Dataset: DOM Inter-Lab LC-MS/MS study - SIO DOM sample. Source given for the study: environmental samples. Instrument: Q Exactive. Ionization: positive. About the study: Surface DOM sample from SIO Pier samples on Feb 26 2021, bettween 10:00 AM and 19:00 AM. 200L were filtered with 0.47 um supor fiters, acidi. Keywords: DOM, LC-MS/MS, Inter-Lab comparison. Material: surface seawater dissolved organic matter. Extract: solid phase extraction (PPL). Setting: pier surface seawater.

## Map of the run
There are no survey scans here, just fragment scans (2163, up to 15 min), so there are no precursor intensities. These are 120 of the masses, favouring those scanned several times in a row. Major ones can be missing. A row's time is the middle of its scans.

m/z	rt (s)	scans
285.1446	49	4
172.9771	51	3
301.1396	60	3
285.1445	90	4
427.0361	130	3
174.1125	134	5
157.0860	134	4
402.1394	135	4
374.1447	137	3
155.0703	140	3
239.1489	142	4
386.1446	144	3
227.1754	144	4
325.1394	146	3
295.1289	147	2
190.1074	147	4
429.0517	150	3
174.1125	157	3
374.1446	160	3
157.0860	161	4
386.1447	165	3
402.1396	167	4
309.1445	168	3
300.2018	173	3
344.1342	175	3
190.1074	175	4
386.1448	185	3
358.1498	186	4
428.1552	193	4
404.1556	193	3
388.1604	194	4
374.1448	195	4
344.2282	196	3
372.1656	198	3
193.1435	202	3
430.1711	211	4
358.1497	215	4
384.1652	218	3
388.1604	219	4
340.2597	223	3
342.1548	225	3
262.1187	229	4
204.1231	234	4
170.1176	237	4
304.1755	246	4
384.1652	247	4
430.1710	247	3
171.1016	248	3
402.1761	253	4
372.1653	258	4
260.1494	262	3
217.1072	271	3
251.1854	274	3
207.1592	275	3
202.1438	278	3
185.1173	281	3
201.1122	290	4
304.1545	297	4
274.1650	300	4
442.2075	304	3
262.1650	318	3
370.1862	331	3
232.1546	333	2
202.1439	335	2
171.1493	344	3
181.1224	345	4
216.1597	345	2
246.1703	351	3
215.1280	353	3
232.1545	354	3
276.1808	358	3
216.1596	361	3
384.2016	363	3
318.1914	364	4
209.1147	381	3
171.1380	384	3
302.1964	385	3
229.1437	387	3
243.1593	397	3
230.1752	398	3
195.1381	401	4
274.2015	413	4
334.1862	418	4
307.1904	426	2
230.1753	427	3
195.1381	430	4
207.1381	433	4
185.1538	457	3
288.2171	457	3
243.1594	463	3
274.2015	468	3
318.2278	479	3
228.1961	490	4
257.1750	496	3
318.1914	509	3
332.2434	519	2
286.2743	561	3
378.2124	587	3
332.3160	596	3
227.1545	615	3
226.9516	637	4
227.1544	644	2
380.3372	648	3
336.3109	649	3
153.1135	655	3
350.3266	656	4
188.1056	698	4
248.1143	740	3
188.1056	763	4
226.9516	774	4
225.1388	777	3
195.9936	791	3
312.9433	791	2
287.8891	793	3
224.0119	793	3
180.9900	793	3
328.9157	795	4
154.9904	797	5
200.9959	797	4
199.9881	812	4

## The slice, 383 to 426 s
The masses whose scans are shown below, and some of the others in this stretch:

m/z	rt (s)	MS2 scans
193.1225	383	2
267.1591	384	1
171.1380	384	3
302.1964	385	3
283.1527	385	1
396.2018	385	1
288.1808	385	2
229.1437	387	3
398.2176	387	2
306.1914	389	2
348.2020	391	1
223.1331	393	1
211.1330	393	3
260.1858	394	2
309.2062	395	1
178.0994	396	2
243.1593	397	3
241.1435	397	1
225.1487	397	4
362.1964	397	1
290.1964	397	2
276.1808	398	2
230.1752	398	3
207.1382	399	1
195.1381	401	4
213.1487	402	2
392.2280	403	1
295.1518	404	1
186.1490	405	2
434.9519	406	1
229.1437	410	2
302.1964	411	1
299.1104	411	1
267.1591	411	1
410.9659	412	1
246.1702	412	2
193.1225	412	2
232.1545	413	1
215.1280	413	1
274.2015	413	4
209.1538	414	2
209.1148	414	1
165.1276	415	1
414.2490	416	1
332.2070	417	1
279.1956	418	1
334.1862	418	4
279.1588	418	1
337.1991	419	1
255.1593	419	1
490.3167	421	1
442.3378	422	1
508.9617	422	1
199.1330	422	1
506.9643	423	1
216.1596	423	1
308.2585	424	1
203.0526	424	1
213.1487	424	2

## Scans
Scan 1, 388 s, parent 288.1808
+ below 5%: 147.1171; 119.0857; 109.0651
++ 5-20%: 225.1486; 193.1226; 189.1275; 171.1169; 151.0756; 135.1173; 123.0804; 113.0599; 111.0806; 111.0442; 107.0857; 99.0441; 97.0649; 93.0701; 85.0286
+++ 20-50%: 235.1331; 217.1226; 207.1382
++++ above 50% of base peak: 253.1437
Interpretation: Fragments: 253.1437 C14H21O4+, 235.1331 C14H19O3+. Composition C14H26NO5+; not identified further. Confidence 1.00.

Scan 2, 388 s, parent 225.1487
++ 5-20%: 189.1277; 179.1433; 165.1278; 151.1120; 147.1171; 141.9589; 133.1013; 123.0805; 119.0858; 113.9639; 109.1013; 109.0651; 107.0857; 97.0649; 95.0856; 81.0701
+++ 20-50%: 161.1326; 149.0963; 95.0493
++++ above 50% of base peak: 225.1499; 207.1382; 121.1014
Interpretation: Assigned ions: 207.1382 C13H19O2+, 179.1433 C12H19O+, 161.1326 C12H17+, 149.0963 C10H13O+, 121.1014 C9H13+, 95.0493 C6H7O+. Composition C13H21O3+; not identified further. Confidence 1.00.

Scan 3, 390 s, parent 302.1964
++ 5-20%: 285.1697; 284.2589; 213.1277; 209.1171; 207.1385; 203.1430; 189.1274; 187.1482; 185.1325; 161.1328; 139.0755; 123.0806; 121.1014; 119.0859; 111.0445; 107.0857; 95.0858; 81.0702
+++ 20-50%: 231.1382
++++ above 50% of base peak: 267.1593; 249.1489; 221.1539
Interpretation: C15H28NO5+; most likely C15H24O5 as [M+NH4]+. No structure assigned. Confidence 0.99.

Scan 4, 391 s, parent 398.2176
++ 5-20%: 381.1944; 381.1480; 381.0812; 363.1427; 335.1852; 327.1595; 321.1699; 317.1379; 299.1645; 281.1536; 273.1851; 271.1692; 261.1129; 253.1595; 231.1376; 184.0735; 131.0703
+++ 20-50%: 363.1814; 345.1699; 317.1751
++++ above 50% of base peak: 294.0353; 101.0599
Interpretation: Fragment formulas: 363.1814 C20H27O6+, 345.1699 C20H25O5+, 317.1751 C19H25O4+, 101.0599 C5H9O2+. C20H32NO7+; most likely C20H28O7 as [M+NH4]+. No structure assigned. Confidence 0.95.

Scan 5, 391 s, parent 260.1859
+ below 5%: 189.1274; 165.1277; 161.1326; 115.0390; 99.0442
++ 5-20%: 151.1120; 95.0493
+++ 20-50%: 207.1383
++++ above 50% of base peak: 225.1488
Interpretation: C13H26NO4+; most likely C13H22O4 as [M+NH4]+. No structure assigned. Confidence 0.99.
Chance of each structure for C13H22O4 [M+NH4]+: CC(=O)CCCCCCC(=O)CCCC(=O)O (in silico), p=6%; CC(=O)CCC(=O)CCCCCCCC(=O)O (in silico), p=4%; none of these, p=90%

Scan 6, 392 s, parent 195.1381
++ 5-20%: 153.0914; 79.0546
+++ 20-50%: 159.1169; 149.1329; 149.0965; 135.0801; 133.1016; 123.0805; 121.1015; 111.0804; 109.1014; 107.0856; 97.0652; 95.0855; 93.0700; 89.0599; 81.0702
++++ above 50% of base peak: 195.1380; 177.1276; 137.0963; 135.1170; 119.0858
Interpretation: Composition C12H19O2+; not identified further. Confidence 1.00.

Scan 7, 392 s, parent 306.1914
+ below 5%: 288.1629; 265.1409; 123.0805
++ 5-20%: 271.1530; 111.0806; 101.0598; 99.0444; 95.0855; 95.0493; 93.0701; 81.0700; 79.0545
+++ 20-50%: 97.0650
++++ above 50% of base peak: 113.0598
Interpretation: C14H28NO6+; most likely C14H24O6 as [M+NH4]+. No structure assigned. Confidence 0.93.

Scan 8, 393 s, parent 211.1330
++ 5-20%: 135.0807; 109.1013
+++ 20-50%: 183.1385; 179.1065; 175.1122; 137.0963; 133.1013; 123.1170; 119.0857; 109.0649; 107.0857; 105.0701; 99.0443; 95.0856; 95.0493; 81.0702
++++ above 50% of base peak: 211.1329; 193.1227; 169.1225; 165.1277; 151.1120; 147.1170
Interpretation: Composition C12H19O3+; not identified further. Confidence 1.00.

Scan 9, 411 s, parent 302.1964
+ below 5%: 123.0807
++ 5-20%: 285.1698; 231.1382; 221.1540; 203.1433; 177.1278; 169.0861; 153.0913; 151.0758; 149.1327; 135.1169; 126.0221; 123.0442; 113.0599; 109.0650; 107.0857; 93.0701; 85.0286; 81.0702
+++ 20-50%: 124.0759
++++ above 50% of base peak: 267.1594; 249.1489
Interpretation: Composition C15H28NO5+; not identified further. Confidence 1.00.

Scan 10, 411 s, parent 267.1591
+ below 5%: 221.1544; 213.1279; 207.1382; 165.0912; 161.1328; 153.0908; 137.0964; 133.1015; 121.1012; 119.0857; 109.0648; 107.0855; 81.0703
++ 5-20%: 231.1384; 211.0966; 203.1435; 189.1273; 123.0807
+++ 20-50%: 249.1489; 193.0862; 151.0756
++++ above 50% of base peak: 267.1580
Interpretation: Level 3: related to the [M+H]+ ion of Valerenic acid, CC(=CC1CCC(C)C2CCC(C)=C12)C(=O)O, with +O2 (+31.9898 Da). Formula C15H22O4, [M+H]+. The formula is firmer than the structure.

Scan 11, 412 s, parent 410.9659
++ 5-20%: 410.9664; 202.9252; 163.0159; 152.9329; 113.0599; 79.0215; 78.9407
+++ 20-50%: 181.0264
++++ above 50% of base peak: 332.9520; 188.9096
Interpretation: Likely inorganic or metal-containing ion. Confidence 0.80.

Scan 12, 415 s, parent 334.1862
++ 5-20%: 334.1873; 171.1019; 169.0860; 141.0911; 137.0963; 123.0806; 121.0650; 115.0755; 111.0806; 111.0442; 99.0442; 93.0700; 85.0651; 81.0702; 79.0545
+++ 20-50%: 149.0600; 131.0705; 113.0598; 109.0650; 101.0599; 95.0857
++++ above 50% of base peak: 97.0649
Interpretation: C15H28NO7+; most likely C15H24O7 as [M+NH4]+. No structure assigned. Confidence 0.89.
Chance of each structure for C15H24O7 [M+NH4]+: CC1(C)OCC(C2OC(C)(C)OC2C2OC(C)(C)OC2=O)O1, p=11%; none of these, p=89%

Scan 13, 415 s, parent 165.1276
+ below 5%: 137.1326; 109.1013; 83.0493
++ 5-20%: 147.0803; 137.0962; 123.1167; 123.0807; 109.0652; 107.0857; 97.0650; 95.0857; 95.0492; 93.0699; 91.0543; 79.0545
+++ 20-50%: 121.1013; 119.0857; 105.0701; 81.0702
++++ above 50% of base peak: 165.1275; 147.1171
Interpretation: Fragment formulas: 147.1171 C11H15+, 119.0857 C9H11+. Composition C11H17O+; not identified further. Confidence 1.00. Likely class: Organooxygen compounds.

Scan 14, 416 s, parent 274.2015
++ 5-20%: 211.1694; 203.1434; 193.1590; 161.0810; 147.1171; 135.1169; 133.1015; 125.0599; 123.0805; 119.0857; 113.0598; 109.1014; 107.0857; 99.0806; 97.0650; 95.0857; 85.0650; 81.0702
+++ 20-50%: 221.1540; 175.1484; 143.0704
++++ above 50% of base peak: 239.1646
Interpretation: Assigned ions: 239.1646 C14H23O3+, 221.1540 C14H21O2+, 193.1590 C13H21O+, 175.1484 C13H19+, 143.0704 C7H11O3+, 95.0857 C7H11+. Composition C14H28NO4+; not identified further. Confidence 1.00.

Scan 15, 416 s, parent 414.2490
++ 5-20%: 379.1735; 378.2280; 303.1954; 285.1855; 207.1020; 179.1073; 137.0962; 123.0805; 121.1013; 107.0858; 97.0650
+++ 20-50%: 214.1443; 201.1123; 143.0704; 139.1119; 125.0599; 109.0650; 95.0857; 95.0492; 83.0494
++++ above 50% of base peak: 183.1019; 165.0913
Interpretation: Fragments: 183.1019 C10H15O3+, 165.0913 C10H13O2+, 143.0704 C7H11O3+, 125.0599 C7H9O2+. Composition C21H36NO7+; not identified further. Confidence 1.00.

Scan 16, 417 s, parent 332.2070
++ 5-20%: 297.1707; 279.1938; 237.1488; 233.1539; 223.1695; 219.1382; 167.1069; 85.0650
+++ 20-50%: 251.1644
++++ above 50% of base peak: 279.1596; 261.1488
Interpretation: Fragment formulas: 297.1707 C16H25O5+, 279.1596 C16H23O4+, 261.1488 C16H21O3+, 251.1644 C15H23O3+, 237.1488 C14H21O3+, 219.1382 C14H19O2+. C16H30NO6+; most likely C16H26O6 as [M+NH4]+. No structure assigned. Confidence 0.99.

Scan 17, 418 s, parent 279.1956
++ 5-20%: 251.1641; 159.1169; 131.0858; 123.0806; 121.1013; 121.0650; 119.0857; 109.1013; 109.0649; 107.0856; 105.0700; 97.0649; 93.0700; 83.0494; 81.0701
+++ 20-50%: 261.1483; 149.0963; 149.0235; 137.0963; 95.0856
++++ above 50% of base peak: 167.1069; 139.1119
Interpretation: Composition C17H27O3+; not identified further. Confidence 0.99.

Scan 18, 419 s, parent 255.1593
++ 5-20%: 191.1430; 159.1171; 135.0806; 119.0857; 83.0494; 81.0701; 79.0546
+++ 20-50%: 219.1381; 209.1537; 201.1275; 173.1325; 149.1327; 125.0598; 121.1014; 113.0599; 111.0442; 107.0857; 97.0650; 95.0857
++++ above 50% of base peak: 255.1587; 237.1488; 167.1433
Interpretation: Composition C14H23O4+; not identified further. Confidence 1.00.

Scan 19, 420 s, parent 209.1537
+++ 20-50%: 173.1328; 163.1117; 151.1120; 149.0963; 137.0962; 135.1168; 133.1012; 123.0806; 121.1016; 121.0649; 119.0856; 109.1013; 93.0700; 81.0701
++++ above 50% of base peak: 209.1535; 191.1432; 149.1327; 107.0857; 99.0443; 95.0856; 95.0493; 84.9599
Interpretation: Composition C13H21O2+; not identified further. Confidence 1.00.

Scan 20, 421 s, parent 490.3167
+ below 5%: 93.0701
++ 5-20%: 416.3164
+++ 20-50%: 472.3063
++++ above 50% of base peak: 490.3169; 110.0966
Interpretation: Composition C28H44NO6+; not identified further. Confidence 1.00.

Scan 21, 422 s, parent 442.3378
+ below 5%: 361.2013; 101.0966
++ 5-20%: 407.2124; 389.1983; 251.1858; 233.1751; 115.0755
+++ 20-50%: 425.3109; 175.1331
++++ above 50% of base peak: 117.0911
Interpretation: Losses from the precursor: NH3 to 425.3109. [M+NH4]+ of C21H44O8, probably PPG (7), CC(O)COC(C)COC(C)COC(C)COC(C)COC(C)COC(C)CO. Confidence 0.74. Likely class: Organooxygen compounds.
Chance of each structure for C21H44O8 [M+NH4]+: PPG (7), CC(O)COC(C)COC(C)COC(C)COC(C)COC(C)COC(C)CO, p=74%; CC(O)COCC(C)OCC(C)OCC(C)OCC(C)OCC(C)OCC(C)O, p=4%; none of these, p=22%

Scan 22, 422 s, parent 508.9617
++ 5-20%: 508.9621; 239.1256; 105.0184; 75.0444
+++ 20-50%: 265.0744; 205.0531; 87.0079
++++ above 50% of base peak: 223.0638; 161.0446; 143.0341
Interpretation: Fragments with one fitting formula: 161.0446 C6H9O5+, 143.0341 C6H7O4+, 105.0184 C3H5O4+, 87.0079 C3H3O3+, 75.0444 C3H7O2+. No confident formula. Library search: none.

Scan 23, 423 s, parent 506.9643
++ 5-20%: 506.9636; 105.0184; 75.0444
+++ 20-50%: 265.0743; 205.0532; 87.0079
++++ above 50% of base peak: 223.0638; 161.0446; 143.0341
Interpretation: Fragments with one fitting formula: 161.0446 C6H9O5+, 143.0341 C6H7O4+, 105.0184 C3H5O4+, 87.0079 C3H3O3+, 75.0444 C3H7O2+. No confident formula. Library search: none.

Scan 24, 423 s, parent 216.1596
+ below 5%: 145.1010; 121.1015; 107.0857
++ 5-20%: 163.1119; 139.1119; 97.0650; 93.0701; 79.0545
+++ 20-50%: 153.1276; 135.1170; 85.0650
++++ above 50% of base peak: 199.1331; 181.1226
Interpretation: Level 3: related to the [M+NH4]+ ion of gamma-Octanolactone, CCCCC1CCC(=O)O1, with +C3H4O (+56.0262 Da). Formula C11H18O3, [M+NH4]+. Treat the relationship as a lead only.

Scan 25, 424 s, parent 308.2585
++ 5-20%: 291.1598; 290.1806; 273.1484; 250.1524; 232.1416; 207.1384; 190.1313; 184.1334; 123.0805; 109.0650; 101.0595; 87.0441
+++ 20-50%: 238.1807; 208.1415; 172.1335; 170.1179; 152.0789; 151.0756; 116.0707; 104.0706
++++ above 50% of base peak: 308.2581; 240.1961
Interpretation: Losses from the precursor: C5H8 to 240.1961. Ion formula probably C19H34NO2+. Confidence 0.79.

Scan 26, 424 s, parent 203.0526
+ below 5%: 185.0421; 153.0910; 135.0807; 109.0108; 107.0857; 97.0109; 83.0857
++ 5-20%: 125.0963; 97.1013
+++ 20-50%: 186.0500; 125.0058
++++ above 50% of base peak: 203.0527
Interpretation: C12H11OS+; most likely C12H10OS as [M+H]+. No structure assigned. Confidence 0.97. Likely class: Benzene and substituted derivatives.
Chance of each structure for C12H10OS [M+H]+: Diphenylsulfoxide, [O-][S+](c1ccccc1)c1ccccc1, p=39%; none of these, p=61%

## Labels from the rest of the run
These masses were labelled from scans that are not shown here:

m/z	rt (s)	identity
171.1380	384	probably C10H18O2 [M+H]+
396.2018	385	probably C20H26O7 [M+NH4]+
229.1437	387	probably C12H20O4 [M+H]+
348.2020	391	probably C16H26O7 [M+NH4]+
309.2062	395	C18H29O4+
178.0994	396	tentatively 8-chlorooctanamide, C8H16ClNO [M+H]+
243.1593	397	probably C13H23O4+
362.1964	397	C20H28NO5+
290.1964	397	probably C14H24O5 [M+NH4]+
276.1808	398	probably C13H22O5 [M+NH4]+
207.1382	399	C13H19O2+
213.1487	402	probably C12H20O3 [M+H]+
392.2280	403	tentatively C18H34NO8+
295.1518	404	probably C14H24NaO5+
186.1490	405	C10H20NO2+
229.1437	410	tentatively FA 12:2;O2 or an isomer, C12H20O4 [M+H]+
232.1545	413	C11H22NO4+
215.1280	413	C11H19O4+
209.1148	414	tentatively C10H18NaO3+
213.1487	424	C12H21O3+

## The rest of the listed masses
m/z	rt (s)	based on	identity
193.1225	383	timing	probably [M+H-2H2O]+ of the molecule that gives 229.1437 (C12H20O4)
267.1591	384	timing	probably [M+H-H2O]+ of the molecule that gives 302.1964 (C15H24O5)
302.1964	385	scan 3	probably C15H24O5 [M+NH4]+
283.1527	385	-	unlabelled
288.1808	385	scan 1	C14H26NO5+
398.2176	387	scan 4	probably C20H28O7 [M+NH4]+
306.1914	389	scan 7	probably C14H24O6 [M+NH4]+
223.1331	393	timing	probably [M+H-2H2O]+ of the molecule that gives 276.1808 (C13H22O5)
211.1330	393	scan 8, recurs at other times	C12H19O3+ (perhaps background, or a peak's tail)
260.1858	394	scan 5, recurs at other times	probably C13H22O4 [M+NH4]+ (perhaps background, or a peak's tail)
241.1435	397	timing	probably [M+H-H2O]+ of the molecule that gives 276.1808 (C13H22O5)
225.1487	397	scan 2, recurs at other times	C13H21O3+ (perhaps background, or a peak's tail)
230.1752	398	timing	probably [M+NH4]+ of the molecule that gives 213.1487 (C12H20O3)
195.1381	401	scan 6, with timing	probably [M+H-H2O]+ of the molecule that gives 213.1487 (C12H20O3)
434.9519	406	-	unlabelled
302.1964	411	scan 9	C15H28NO5+
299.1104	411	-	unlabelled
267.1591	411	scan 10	probably C15H22O4 [M+H]+
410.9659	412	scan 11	probably an inorganic or metal-containing ion
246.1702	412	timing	probably [M+NH4]+ of the molecule that gives 229.1437 (tentatively FA 12:2;O2 or an isomer)
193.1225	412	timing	probably [M+H-2H2O]+ of the molecule that gives 229.1437 (tentatively FA 12:2;O2 or an isomer)
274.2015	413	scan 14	C14H28NO4+
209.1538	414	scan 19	C13H21O2+
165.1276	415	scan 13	C11H17O+
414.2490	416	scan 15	C21H36NO7+
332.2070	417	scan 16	probably C16H26O6 [M+NH4]+
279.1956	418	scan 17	C17H27O3+
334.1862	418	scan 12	probably C15H24O7 [M+NH4]+
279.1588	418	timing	probably [M+H-2H2O]+ of the molecule that gives 332.2070 (C16H26O6)
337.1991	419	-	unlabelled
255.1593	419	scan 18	C14H23O4+
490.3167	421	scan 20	C28H44NO6+
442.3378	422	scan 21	likely PPG (7), C21H44O8 [M+NH4]+, usually a lab contaminant
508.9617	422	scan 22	unlabelled
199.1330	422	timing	probably [M+H]+ of the molecule that gives 216.1596 (C11H18O3)
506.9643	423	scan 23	unlabelled
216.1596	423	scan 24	probably C11H18O3 [M+NH4]+
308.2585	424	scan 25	tentatively C19H34NO2+
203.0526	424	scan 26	probably C12H10OS [M+H]+

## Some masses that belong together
- At 385 s, 2 masses probably come from one molecule, C15H24O5: 302.1964 [M+NH4]+ and 267.1591 [M+H-H2O]+.
- At 387 s, 2 masses probably come from one molecule, C12H20O4: 229.1437 [M+H]+ and 193.1225 [M+H-2H2O]+.
- At 398 s, 3 masses probably come from one molecule, C13H22O5: 276.1808 [M+NH4]+, 241.1435 [M+H-H2O]+ and 223.1331 [M+H-2H2O]+.
- At 402 s, 3 masses probably come from one molecule, C12H20O3: 213.1487 [M+H]+, 230.1752 [M+NH4]+ and 195.1381 [M+H-H2O]+.
- At 410 s, 3 masses probably come from one molecule, tentatively FA 12:2;O2 or an isomer (C12H20O4): 229.1437 [M+H]+, 246.1702 [M+NH4]+ and 193.1225 [M+H-2H2O]+.
- At 417 s, 2 masses probably come from one molecule, C16H26O6: 332.2070 [M+NH4]+ and 279.1588 [M+H-2H2O]+.
- At 423 s, 2 masses probably come from one molecule, C11H18O3: 216.1596 [M+NH4]+ and 199.1330 [M+H]+.